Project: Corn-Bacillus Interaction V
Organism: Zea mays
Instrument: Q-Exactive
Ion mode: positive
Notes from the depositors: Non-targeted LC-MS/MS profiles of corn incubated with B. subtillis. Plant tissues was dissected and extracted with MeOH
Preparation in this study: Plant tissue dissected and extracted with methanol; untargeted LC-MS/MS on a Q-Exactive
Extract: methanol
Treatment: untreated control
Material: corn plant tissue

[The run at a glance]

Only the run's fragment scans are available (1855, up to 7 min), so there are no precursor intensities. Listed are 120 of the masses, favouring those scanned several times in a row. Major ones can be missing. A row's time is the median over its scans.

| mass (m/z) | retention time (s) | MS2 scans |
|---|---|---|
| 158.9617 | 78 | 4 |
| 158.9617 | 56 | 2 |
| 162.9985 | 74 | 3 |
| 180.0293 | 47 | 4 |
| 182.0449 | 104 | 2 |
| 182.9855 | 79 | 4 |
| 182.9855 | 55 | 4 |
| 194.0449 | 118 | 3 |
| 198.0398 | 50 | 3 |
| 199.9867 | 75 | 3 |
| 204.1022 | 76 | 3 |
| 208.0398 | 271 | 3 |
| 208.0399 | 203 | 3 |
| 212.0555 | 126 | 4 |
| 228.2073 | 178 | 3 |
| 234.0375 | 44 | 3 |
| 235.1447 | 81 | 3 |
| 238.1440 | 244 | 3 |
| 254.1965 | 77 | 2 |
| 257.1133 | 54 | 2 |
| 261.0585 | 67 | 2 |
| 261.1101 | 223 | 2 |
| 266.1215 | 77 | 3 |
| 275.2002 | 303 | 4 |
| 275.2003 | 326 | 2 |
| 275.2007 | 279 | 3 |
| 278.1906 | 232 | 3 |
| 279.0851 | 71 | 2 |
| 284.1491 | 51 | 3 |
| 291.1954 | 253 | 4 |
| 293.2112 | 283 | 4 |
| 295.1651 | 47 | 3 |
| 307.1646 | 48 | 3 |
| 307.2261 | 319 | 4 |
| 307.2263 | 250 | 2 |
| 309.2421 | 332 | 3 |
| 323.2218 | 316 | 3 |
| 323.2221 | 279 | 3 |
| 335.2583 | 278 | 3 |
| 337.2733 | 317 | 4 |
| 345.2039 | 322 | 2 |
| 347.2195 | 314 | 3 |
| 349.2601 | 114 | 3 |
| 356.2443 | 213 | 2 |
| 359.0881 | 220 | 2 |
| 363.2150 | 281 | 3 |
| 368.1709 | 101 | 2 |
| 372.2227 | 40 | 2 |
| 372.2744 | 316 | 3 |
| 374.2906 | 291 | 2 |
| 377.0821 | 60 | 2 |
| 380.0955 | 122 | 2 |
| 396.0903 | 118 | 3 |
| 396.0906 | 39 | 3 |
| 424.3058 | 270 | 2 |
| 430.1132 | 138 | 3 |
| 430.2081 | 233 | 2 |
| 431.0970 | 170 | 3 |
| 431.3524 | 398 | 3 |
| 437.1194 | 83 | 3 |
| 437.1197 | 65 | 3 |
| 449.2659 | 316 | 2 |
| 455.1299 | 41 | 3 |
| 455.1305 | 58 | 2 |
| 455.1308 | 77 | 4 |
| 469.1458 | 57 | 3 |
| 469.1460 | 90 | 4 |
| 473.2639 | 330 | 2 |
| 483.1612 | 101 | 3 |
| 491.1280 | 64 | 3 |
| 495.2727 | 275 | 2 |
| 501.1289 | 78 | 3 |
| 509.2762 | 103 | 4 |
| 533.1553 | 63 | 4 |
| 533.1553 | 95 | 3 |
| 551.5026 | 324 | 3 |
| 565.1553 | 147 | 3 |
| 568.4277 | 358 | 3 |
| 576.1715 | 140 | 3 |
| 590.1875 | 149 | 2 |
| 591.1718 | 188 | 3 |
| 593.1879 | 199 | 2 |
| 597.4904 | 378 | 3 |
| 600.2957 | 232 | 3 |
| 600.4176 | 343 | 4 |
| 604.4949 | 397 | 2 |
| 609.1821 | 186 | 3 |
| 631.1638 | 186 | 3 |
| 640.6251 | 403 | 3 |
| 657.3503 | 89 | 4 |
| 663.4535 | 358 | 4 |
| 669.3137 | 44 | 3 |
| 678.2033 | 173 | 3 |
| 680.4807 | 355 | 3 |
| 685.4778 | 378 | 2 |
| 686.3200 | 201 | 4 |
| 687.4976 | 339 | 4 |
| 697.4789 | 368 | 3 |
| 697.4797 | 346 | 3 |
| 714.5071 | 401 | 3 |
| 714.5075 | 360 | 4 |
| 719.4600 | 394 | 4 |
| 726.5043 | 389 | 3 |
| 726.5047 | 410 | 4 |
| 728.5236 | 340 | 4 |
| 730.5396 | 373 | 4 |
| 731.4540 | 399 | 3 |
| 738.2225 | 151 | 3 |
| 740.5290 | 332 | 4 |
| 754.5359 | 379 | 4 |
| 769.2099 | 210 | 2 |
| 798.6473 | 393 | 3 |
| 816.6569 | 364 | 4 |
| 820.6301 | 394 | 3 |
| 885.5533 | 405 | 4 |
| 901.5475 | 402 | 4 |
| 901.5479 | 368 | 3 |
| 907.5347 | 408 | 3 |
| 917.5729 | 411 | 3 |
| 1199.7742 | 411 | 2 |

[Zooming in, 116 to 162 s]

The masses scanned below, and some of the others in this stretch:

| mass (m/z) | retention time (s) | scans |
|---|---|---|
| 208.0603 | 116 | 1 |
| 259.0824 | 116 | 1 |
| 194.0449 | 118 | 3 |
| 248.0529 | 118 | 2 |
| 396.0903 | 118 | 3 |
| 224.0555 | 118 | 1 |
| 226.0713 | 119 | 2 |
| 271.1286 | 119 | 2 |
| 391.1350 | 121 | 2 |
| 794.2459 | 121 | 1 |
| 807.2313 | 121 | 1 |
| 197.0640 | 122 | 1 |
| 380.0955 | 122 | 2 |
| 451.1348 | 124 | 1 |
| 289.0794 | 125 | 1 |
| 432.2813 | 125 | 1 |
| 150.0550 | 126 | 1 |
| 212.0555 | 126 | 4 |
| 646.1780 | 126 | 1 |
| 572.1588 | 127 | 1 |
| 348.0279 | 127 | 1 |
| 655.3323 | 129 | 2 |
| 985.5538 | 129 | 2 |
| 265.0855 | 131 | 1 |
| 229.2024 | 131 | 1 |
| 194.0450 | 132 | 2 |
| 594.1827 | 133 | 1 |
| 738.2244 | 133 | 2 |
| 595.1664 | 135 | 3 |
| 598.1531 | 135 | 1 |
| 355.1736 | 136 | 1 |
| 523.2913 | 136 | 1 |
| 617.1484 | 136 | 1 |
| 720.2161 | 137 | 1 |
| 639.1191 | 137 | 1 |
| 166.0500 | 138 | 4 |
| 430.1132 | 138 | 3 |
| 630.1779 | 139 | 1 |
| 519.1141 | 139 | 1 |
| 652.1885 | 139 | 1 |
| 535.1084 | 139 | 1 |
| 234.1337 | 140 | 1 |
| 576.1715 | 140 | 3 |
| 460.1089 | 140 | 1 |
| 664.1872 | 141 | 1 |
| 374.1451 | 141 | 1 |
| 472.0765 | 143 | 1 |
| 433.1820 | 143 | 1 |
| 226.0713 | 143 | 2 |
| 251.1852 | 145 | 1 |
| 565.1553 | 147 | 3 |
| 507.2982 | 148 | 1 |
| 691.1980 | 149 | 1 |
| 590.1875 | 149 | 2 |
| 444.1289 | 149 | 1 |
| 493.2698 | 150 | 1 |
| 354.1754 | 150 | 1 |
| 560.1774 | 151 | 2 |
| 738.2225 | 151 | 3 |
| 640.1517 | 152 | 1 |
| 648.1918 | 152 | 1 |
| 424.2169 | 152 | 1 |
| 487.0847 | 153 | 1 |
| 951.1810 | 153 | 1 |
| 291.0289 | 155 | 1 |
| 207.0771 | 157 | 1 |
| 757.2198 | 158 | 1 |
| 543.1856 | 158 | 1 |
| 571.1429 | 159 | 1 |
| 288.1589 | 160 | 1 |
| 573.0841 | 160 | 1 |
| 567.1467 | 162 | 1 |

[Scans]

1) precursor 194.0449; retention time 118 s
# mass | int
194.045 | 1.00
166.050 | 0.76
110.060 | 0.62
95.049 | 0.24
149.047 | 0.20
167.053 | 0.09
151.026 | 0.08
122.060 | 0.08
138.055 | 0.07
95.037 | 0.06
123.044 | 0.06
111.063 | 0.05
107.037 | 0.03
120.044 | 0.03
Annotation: Ion formula C9H8NO4+; adduct and structure open. May be an in-source fragment. Confidence 1.00.
Peak formulas, by exact mass: 194.045 = C9H8NO4+ precursor; 166.050 = C8H8NO3+ loss of CO; 151.026 = C7H5NO3+•; 149.047 = C8H7NO2+•; 138.055 = C7H8NO2+ loss of C2O2; 123.044 = C7H7O2+ loss of C2HNO2; 122.060 = C7H8NO+ loss of C2O3; 110.060 = C6H8NO+ loss of C3O3; 95.049 = C6H7O+ loss of C3HNO3

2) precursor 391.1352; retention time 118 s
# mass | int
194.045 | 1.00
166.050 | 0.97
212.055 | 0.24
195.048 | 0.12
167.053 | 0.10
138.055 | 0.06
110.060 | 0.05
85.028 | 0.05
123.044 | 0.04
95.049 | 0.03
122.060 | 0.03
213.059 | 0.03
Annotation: DIMBOA + O-Hex, COc1ccc2c(c1)OC(OC1OC(CO)C(O)C(O)C1O)C(=O)N2O or a close isomer (C15H19NO10, [M+NH4]+). Confidence 0.90. Class: Organooxygen compounds.
Peak formulas, by exact mass: 212.055 = C9H10NO5+; 194.045 = C9H8NO4+; 166.050 = C8H8NO3+; 138.055 = C7H8NO2+; 123.044 = C7H7O2+; 110.060 = C6H8NO+; 85.028 = C4H5O2+

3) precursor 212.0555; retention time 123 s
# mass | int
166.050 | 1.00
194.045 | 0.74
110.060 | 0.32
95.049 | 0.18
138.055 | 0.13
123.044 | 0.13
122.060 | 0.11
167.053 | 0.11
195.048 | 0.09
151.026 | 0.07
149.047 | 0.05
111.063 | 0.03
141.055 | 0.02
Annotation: Ion formula C9H10NO5+; adduct and structure open. Confidence 1.00. Class: Benzoxazines.
Peak formulas, by exact mass: 194.045 = C9H8NO4+ loss of H2O; 166.050 = C8H8NO3+ loss of CH2O2; 138.055 = C7H8NO2+ loss of C2H2O3; 123.044 = C7H7O2+ loss of C2H3NO3; 122.060 = C7H8NO+ loss of C2H2O4; 110.060 = C6H8NO+; 95.049 = C6H7O+

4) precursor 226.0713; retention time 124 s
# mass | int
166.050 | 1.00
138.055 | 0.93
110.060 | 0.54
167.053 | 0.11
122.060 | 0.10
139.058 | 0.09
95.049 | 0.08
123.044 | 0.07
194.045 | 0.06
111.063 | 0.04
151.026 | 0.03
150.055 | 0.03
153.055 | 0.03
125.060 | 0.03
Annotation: Formula C10H11NO5, ion [M+H]+. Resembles HDMBOA (COc1ccc2c(c1)OC(O)C(=O)N2OC) but not peak for peak; possibly an isomer. Class: Benzoxazines.
Peak formulas, by exact mass: 166.050 = C8H8NO3+ loss of C2H4O2; 150.055 = C8H8NO2+ loss of C2H4O3; 138.055 = C7H8NO2+ loss of C3H4O3; 122.060 = C7H8NO+; 110.060 = C6H8NO+

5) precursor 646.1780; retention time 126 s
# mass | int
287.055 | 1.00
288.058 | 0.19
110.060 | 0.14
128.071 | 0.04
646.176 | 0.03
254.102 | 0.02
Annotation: Candidate ion formulas, none certain: C30H32NO15+, score 0.54. Low-mass fragments fit 110.060 C6H8NO+.

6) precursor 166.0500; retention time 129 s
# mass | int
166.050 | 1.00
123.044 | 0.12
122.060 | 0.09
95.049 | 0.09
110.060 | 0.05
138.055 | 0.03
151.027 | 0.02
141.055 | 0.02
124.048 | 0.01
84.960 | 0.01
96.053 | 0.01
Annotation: Level 3: C8H7NO3 | [M+H]+ | Coixol or isomer | COc1ccc2[nH]c(=O)oc2c1.
Peak formulas, by exact mass: 166.050 = C8H8NO3+ precursor; 151.027 = C7H5NO3+•; 138.055 = C7H8NO2+ loss of CO; 123.044 = C7H7O2+ loss of HNCO; 122.060 = C7H8NO+ loss of CO2; 110.060 = C6H8NO+ loss of C2O2; 95.049 = C6H7O+ loss of C2HNO2

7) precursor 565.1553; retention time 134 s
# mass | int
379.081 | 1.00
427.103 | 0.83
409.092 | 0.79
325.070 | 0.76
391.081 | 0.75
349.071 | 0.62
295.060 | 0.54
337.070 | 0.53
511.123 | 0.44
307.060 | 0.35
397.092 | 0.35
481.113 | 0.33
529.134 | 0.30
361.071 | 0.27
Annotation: Isoschaftoside, C26H28O14, [M+H]+, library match (level 2). SMILES O=c1cc(-c2ccc(O)cc2)oc2c(C3OC(CO)C(O)C(O)C3O)c(O)c(C3OCC(O)C(O)C3O)c(O)c12.
Peak formulas, by exact mass: 529.134 = C26H25O12+ loss of 2 H2O; 511.123 = C26H23O11+ loss of 3 H2O; 481.113 = C25H21O10+; 427.103 = C22H19O9+; 397.092 = C21H17O8+; 337.070 = C19H13O6+; 325.070 = C18H13O6+; 307.060 = C18H11O5+; 295.060 = C17H11O5+

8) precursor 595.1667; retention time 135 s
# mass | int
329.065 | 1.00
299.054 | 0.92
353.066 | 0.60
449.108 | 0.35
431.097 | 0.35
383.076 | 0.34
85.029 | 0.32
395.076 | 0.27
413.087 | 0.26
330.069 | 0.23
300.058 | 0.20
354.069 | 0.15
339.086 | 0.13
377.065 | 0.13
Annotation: Ion formula C27H31O15+; adduct and structure open. Confidence 1.00.
Peak formulas, by exact mass: 449.108 = C21H21O11+; 431.097 = C21H19O10+; 413.087 = C21H17O9+; 383.076 = C20H15O8+; 353.066 = C19H13O7+; 339.086 = C19H15O6+; 329.065 = C17H13O7+; 299.054 = C16H11O6+; 85.029 = C4H5O2+

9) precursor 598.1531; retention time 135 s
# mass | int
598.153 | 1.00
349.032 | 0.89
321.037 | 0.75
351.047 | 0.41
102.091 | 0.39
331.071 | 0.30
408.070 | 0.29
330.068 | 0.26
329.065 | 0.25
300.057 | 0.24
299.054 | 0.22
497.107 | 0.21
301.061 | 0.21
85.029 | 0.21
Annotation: Ion C27H29NNaO13+, likely [M+Na]+ of C27H29NO13; structure open. Confidence 0.90.
Peak formulas, by exact mass: 598.153 = C27H29NNaO13+ precursor; 351.047 = C17H12NaO7+; 349.032 = C17H10NaO7+; 330.068 = C9H16NO12+; 321.037 = C16H10NaO6+; 299.054 = C16H11O6+; 102.091 = C5H12NO+; 85.029 = C4H5O2+

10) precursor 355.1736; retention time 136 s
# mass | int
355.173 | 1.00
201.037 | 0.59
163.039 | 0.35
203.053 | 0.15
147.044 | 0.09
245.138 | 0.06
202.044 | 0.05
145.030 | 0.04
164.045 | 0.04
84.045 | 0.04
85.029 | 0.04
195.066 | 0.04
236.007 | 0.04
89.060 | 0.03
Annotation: Ion C16H28NaO7+, likely [M+Na]+ of C16H28O7; structure open. Confidence 0.91.
Peak formulas, by exact mass: 355.173 = C16H28NaO7+ precursor; 245.138 = C12H21O5+; 203.053 = C6H12NaO6+; 201.037 = C6H10NaO6+; 195.066 = C10H11O4+; 163.039 = C9H7O3+; 147.044 = C9H7O2+; 89.060 = C4H9O2+; 85.029 = C4H5O2+

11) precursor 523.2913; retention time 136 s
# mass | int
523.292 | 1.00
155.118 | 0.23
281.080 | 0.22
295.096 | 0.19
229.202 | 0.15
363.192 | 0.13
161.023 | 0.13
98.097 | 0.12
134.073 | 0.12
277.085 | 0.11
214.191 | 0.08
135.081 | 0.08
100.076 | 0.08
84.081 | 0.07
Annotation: Ion C29H39N4O5+, likely [M+H]+ of C29H38N4O5; structure open. Confidence 0.94.
Candidates for C29H38N4O5 [M+H]+, with the chance of each: 11% Ephedradine B, COc1cc(C2Oc3ccc4cc3C2C(=O)N2CCCCNCCCNC4CC(O)=NCCC2)ccc1O; 6% COc1cc2cc3c1OC(c1ccc(O)cc1)C3C(=O)N1CCCCNCCCNC2CC(=O)NCCC1; 5% COc1ccc(C2Oc3c(O)cc4cc3C2C(=O)N2CCCCNCCCNC4CC(=O)NCCC2)cc1 (in silico); 78% something else
Peak formulas, by exact mass: 523.292 = C29H39N4O5+ precursor; 363.192 = C19H27N2O5+; 281.080 = C17H13O4+; 277.085 = C18H13O3+; 229.202 = C11H25N4O+; 214.191 = C11H24N3O+; 161.023 = C9H5O3+; 155.118 = C8H15N2O+; 135.081 = C9H11O+; 134.073 = C9H10O+•; 100.076 = C5H10NO+; 98.097 = C6H12N+; 84.081 = C5H10N+

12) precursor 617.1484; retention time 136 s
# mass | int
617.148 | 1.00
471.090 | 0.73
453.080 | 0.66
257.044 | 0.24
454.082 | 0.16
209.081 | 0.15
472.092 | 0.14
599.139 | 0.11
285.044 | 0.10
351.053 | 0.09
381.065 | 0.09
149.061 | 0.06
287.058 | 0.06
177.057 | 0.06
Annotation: Likely 2''-O-rhamnosylisoorietin, CC1OC(OC2C(c3c(O)cc4oc(-c5ccc(O)c(O)c5)cc(=O)c4c3O)OC(CO)C(O)C2O)C(O)C(O)C1O or a close isomer (C27H30O15, [M+Na]+). Confidence 0.88.
Peak formulas, by exact mass: 617.148 = C27H30NaO15+ precursor; 599.139 = C27H28NaO14+ loss of H2O; 471.090 = C21H20NaO11+; 453.080 = C21H18NaO10+; 351.053 = C10H16NaO12+; 285.044 = C6H14NaO11+; 257.044 = C14H9O5+; 209.081 = C11H13O4+

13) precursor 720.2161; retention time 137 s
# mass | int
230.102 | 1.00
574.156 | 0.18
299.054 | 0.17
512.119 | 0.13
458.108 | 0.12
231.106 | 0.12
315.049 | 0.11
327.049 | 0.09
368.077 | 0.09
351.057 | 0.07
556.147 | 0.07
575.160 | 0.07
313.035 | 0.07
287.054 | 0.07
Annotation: Ion formula probably C33H38NO17+. Another ion of the same compound would help confirm this. Confidence 0.53.
Peak formulas, by exact mass: 574.156 = C27H28NO13+; 556.147 = C27H26NO12+; 512.119 = C25H22NO11+; 458.108 = C22H20NO10+; 368.077 = C19H14NO7+; 351.057 = C12H15O12+; 327.049 = C17H11O7+; 315.049 = C16H11O7+; 313.035 = C16H9O7+; 299.054 = C16H11O6+; 287.054 = C15H11O6+; 230.102 = C10H16NO5+

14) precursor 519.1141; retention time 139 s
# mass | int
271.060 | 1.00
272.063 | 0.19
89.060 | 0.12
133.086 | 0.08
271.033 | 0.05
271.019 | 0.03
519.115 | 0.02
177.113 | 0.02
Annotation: Tentatively O=C(O)CC(=O)OCC1OC(Oc2cc(O)c3c(=O)cc(-c4ccc(O)cc4)oc3c2)C(O)C(O)C1O or a related isomer (C24H22O13, [M+H]+). Confidence 0.66.
Candidates, with the chance of each: 7% O=C(O)CC(=O)OCC1OC(Oc2cc(O)c3c(=O)cc(-c4ccc(O)cc4)oc3c2)C(O)C(O)C1O as [M+H]+; 6% Pelargonidin 3-O-(6-O-malonyl-glucoside), O=C(O)CC(=O)OCC1OC(Oc2cc3c(O)cc(O)cc3[o+]c2-c2ccc(O)cc2)C(O)C(O)C1O as [M]+; 87% something else
Peak formulas, by exact mass: 519.115 = C24H23O13+ precursor; 271.060 = C15H11O5+; 133.086 = C6H13O3+; 89.060 = C4H9O2+

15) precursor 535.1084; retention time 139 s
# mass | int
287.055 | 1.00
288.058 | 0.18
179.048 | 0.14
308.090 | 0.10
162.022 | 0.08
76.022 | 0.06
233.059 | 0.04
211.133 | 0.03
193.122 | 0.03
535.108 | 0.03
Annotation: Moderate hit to Luteolin 7-O-(6''-malonylglucoside), O=C(O)CC(=O)OCC1OC(Oc2cc(O)c3c(=O)cc(-c4ccc(O)c(O)c4)oc3c2)C(O)C(O)C1O; C24H22O14 as [M+H]+. The formula is firmer than the structure. (Phenylpropanoids and polyketides > Flavonoids).
Peak formulas, by exact mass: 535.108 = C24H23O14+ precursor; 287.055 = C15H11O6+

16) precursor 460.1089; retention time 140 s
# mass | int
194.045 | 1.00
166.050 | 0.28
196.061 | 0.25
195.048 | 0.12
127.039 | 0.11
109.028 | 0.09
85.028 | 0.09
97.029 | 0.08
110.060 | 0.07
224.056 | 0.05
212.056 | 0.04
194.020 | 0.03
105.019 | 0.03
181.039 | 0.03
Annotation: Ion formula C18H22NO13+; adduct and structure open. Confidence 1.00.
Peak formulas, by exact mass: 224.056 = C10H10NO5+; 212.056 = C9H10NO5+; 196.061 = C9H10NO4+; 194.045 = C9H8NO4+; 166.050 = C8H8NO3+; 127.039 = C6H7O3+; 110.060 = C6H8NO+; 109.028 = C6H5O2+; 97.029 = C5H5O2+; 85.028 = C4H5O2+

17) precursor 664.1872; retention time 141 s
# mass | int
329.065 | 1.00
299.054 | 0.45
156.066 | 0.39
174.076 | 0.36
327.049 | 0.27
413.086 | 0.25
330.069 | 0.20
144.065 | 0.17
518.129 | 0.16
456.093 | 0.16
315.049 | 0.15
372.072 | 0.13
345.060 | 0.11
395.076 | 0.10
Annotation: Ion C30H34NO16+, likely [M+H]+ of C30H33NO16; structure open. Confidence 0.87.
Peak formulas, by exact mass: 518.129 = C24H24NO12+; 456.093 = C22H18NO10+; 413.086 = C21H17O9+; 395.076 = C21H15O8+; 372.072 = C18H14NO8+; 345.060 = C17H13O8+; 329.065 = C17H13O7+; 327.049 = C17H11O7+; 315.049 = C16H11O7+; 299.054 = C16H11O6+; 174.076 = C7H12NO4+; 156.066 = C7H10NO3+; 144.065 = C6H10NO3+

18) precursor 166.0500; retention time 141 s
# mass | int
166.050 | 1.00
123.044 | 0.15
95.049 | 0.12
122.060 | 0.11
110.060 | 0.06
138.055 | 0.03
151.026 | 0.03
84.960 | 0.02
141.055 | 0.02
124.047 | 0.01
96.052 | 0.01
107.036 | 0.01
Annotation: Formula C8H7NO3, ion [M+H]+. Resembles Coixol (COc1ccc2[nH]c(=O)oc2c1) but not peak for peak; possibly an isomer. Compound class: Organoheterocyclic compounds > Benzoxazoles.
Peak formulas, by exact mass: 166.050 = C8H8NO3+ precursor; 151.026 = C7H5NO3+•; 138.055 = C7H8NO2+ loss of CO; 123.044 = C7H7O2+ loss of HNCO; 122.060 = C7H8NO+ loss of CO2; 110.060 = C6H8NO+ loss of C2O2; 95.049 = C6H7O+ loss of C2HNO2

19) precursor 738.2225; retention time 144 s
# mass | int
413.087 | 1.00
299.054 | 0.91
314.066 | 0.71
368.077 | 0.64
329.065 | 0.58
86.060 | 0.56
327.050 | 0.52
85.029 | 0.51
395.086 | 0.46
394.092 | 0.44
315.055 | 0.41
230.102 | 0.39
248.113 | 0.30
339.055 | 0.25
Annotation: Ion C33H40NO18+, likely [M+H]+ of C33H39NO18; structure open. Confidence 0.90. Class: Flavonoids.
Peak formulas, by exact mass: 413.087 = C21H17O9+; 394.092 = C21H16NO7+; 368.077 = C19H14NO7+; 339.055 = C11H15O12+; 329.065 = C17H13O7+; 327.050 = C17H11O7+; 315.055 = C9H15O12+; 314.066 = C16H12NO6+; 299.054 = C16H11O6+; 248.113 = C10H18NO6+; 230.102 = C10H16NO5+; 86.060 = C4H8NO+; 85.029 = C4H5O2+

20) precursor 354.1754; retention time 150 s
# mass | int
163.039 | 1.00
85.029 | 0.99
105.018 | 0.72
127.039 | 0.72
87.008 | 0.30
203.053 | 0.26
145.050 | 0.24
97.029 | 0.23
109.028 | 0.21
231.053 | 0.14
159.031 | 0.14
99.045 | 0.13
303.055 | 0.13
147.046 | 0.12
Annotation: Ion C14H28NO9+, likely [M+NH4]+ of C14H24O9; structure open. Confidence 0.94. Class: Fatty Acyls.
Candidates for C14H24O9 [M+NH4]+, with the chance of each: 7% CC(C)CCOC1OC(COC(=O)CC(=O)O)C(O)C(O)C1O (in silico); 5% CCCCCOC1OC(COC(=O)CC(=O)O)C(O)C(O)C1O (in silico); 88% something else
Peak formulas, by exact mass: 163.039 = C9H7O3+; 159.031 = C9H5NO2+•; 145.050 = C6H9O4+; 127.039 = C6H7O3+; 109.028 = C6H5O2+; 105.018 = C3H5O4+; 99.045 = C5H7O2+; 97.029 = C5H5O2+; 87.008 = C3H3O3+; 85.029 = C4H5O2+

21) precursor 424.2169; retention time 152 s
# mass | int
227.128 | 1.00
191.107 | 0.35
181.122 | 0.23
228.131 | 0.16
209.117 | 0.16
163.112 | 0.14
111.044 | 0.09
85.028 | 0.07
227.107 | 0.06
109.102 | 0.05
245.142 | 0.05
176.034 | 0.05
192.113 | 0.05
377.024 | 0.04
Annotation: Ion C18H34NO10+, likely [M+NH4]+ of C18H30O10; structure open. Confidence 0.96.
Peak formulas, by exact mass: 227.128 = C12H19O4+; 227.107 = C15H15O2+; 209.117 = C12H17O3+; 191.107 = C12H15O2+; 181.122 = C11H17O2+; 176.034 = C9H6NO3+; 163.112 = C11H15O+; 111.044 = C6H7O2+; 109.102 = C8H13+; 85.028 = C4H5O2+

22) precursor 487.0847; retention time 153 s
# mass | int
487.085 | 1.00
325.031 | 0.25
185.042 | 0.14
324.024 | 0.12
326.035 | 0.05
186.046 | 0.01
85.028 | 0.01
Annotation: Ion formula C21H20NaO12+; adduct and structure open. Confidence 1.00. Class: Flavonoids.
Peak formulas, by exact mass: 487.085 = C21H20NaO12+ precursor; 325.031 = C15H10NaO7+; 324.024 = C15H9NaO7+•; 185.042 = C6H10NaO5+

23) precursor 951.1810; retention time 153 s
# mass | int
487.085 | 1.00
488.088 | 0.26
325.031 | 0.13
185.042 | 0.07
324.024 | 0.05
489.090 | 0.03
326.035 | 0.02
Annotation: Ion formula C42H40NaO24+; adduct and structure open. Confidence 0.98. Class: Flavonoids.
Peak formulas, by exact mass: 487.085 = C21H20NaO12+; 325.031 = C15H10NaO7+; 185.042 = C6H10NaO5+

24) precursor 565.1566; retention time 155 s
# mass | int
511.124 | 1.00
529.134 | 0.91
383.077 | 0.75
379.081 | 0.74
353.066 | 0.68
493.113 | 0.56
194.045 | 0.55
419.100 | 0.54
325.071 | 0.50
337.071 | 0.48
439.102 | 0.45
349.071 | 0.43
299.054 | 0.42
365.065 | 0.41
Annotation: Ion C26H29O14+, likely [M+H]+ of C26H28O14; structure open. Confidence 0.98. Class: Flavonoids.
Peak formulas, by exact mass: 529.134 = C26H25O12+ loss of 2 H2O; 511.124 = C26H23O11+ loss of 3 H2O; 493.113 = C26H21O10+; 439.102 = C23H19O9+; 383.077 = C20H15O8+; 353.066 = C19H13O7+; 337.071 = C19H13O6+; 325.071 = C18H13O6+; 299.054 = C16H11O6+

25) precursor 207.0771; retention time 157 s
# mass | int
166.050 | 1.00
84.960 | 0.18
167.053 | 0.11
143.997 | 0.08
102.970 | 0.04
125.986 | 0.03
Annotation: Candidate ion formulas, none certain: C10H11N2O3+, score 0.19.

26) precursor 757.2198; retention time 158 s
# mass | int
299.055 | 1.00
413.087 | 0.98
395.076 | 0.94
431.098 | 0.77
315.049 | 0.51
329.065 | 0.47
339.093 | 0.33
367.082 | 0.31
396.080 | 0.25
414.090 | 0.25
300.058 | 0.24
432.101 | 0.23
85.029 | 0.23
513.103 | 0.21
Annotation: Ion formula C33H41O20+; adduct and structure open. Confidence 1.00.
Peak formulas, by exact mass: 431.098 = C21H19O10+; 413.087 = C21H17O9+; 395.076 = C21H15O8+; 367.082 = C20H15O7+; 339.093 = C12H19O11+; 329.065 = C17H13O7+; 315.049 = C16H11O7+; 299.055 = C16H11O6+; 85.029 = C4H5O2+

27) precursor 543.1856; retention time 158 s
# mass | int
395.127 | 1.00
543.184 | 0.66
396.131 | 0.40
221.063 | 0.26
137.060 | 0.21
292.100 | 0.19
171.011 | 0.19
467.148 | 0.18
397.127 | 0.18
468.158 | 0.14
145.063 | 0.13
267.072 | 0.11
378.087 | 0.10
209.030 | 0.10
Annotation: Ion formula probably C26H32NaO11+. A better scan would help confirm this.

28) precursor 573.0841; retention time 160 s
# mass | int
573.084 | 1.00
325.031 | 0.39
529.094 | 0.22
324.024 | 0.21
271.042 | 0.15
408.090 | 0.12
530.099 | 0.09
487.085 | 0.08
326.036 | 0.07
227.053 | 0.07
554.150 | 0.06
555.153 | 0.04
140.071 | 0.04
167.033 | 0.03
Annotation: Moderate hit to Quercetin 3-O-malonylglucoside, c1(O)ccc(-c2oc3cc(O)cc(O)c3c(=O)c2OC2OC(COC(=O)CC(=O)O)C(O)C(O)C2O)cc1O; C24H22O15 as [M+Na]+. The formula is firmer than the structure.
Peak formulas, by exact mass: 573.084 = C24H22NaO15+ precursor; 529.094 = C23H22NaO13+ loss of CO2; 487.085 = C21H20NaO12+ loss of C3H2O3; 325.031 = C15H10NaO7+; 324.024 = C15H9NaO7+•; 271.042 = C9H12NaO8+; 227.053 = C8H12NaO6+; 167.033 = C8H7O4+

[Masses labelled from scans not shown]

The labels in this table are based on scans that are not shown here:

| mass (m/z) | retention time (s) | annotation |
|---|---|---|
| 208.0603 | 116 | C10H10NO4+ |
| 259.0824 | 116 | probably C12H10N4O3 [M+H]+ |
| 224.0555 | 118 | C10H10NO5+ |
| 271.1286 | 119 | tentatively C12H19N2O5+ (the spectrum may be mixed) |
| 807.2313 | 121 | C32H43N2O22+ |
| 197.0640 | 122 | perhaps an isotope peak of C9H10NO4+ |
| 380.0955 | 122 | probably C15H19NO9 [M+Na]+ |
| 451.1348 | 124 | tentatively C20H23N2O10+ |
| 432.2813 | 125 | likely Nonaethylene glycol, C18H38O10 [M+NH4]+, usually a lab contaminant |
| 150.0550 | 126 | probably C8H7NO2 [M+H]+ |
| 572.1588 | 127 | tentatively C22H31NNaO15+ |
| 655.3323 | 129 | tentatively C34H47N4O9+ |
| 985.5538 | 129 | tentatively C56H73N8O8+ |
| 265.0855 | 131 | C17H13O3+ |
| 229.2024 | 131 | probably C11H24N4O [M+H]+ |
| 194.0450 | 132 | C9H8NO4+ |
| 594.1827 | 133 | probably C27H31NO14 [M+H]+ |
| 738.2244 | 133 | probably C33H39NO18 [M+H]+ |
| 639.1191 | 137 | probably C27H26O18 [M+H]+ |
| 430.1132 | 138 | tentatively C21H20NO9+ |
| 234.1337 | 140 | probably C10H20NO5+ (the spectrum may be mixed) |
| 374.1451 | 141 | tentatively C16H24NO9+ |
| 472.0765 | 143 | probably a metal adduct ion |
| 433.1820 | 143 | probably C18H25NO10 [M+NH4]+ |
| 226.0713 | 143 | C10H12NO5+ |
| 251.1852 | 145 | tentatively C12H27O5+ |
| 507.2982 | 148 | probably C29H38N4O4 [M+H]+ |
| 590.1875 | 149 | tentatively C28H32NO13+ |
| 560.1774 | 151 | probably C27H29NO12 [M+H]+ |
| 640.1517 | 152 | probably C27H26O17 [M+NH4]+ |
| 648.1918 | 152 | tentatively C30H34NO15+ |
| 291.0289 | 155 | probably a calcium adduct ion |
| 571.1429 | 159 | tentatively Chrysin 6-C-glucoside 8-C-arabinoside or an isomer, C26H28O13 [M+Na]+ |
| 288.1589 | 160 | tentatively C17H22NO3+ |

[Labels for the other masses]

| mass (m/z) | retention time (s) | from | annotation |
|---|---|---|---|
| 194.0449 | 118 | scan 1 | C9H8NO4+ |
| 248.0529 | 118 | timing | probably [M+Na]+ of the molecule that gives 226.0713 (tentatively HDMBOA or an isomer) |
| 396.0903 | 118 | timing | probably [M+Na]+ of the molecule that gives 391.1350 (DIMBOA + O-Hex or an isomer) |
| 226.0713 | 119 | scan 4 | tentatively HDMBOA or an isomer, C10H11NO5 [M+H]+ |
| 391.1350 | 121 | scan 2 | DIMBOA + O-Hex or an isomer, C15H19NO10 [M+NH4]+ |
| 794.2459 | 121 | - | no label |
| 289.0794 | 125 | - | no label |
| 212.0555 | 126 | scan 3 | C9H10NO5+ |
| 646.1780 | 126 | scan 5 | no label |
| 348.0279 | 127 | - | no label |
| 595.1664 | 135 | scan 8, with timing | probably [M+H]+ of the molecule that gives 617.1484 (likely 2''-O-rhamnosylisoorietin or an isomer) |
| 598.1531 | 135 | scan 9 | probably C27H29NO13 [M+Na]+ |
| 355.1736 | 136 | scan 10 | probably C16H28O7 [M+Na]+ |
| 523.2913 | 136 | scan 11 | probably C29H38N4O5 [M+H]+ |
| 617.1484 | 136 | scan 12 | likely 2''-O-rhamnosylisoorietin or an isomer, C27H30O15 [M+Na]+ |
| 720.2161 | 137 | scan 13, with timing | probably [M+H-H2O]+ of the molecule that gives 738.2244 (C33H39NO18) |
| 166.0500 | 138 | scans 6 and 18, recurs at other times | tentatively Coixol or an isomer, C8H7NO3 [M+H]+ (perhaps background, or a peak's tail) |
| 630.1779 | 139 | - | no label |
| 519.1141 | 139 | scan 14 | tentatively O=C(O)CC(=O)OCC1OC(Oc2cc(O)c3c(=O)cc(-c4ccc(O)cc4)oc3c2)C(O)C(O)C1O or an isomer, C24H22O13 [M+H]+ |
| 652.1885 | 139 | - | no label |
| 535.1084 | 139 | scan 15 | tentatively Luteolin 7-O-(6''-malonylglucoside) or an isomer, C24H22O14 [M+H]+ |
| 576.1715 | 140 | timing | probably [M+H]+ of the molecule that gives 598.1531 (C27H29NO13) |
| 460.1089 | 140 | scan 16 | C18H22NO13+ |
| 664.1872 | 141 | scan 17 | probably C30H33NO16 [M+H]+ |
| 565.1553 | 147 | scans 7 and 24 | putatively Isoschaftoside, C26H28O14 [M+H]+ |
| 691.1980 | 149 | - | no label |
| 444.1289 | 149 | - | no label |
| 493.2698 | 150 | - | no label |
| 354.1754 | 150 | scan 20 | probably C14H24O9 [M+NH4]+ |
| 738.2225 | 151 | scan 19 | probably C33H39NO18 [M+H]+ |
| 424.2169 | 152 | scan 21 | probably C18H30O10 [M+NH4]+ |
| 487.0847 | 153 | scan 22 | C21H20NaO12+ |
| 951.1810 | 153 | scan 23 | C42H40NaO24+ |
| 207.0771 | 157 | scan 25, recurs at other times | no label (perhaps background, or a peak's tail) |
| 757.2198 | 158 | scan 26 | C33H41O20+ |
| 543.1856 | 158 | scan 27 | tentatively C26H32NaO11+ |
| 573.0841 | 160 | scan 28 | tentatively Quercetin 3-O-malonylglucoside or an isomer, C24H22O15 [M+Na]+ |
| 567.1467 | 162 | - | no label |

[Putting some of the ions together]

- At 119 s, 2 masses probably come from one molecule, tentatively HDMBOA or an isomer (C10H11NO5): 226.0713 [M+H]+ and 248.0529 [M+Na]+.
- At 121 s, 2 masses probably come from one molecule, DIMBOA + O-Hex or an isomer (C15H19NO10): 391.1350 [M+NH4]+ and 396.0903 [M+Na]+.
- At 133 s, 2 masses probably come from one molecule, C33H39NO18: 738.2244 [M+H]+ and 720.2161 [M+H-H2O]+.
- At 135 s, 2 masses probably come from one molecule, C27H29NO13: 598.1531 [M+Na]+ and 576.1715 [M+H]+.
- At 136 s, 2 masses probably come from one molecule, likely 2''-O-rhamnosylisoorietin or an isomer (C27H30O15): 617.1484 [M+Na]+ and 595.1664 [M+H]+.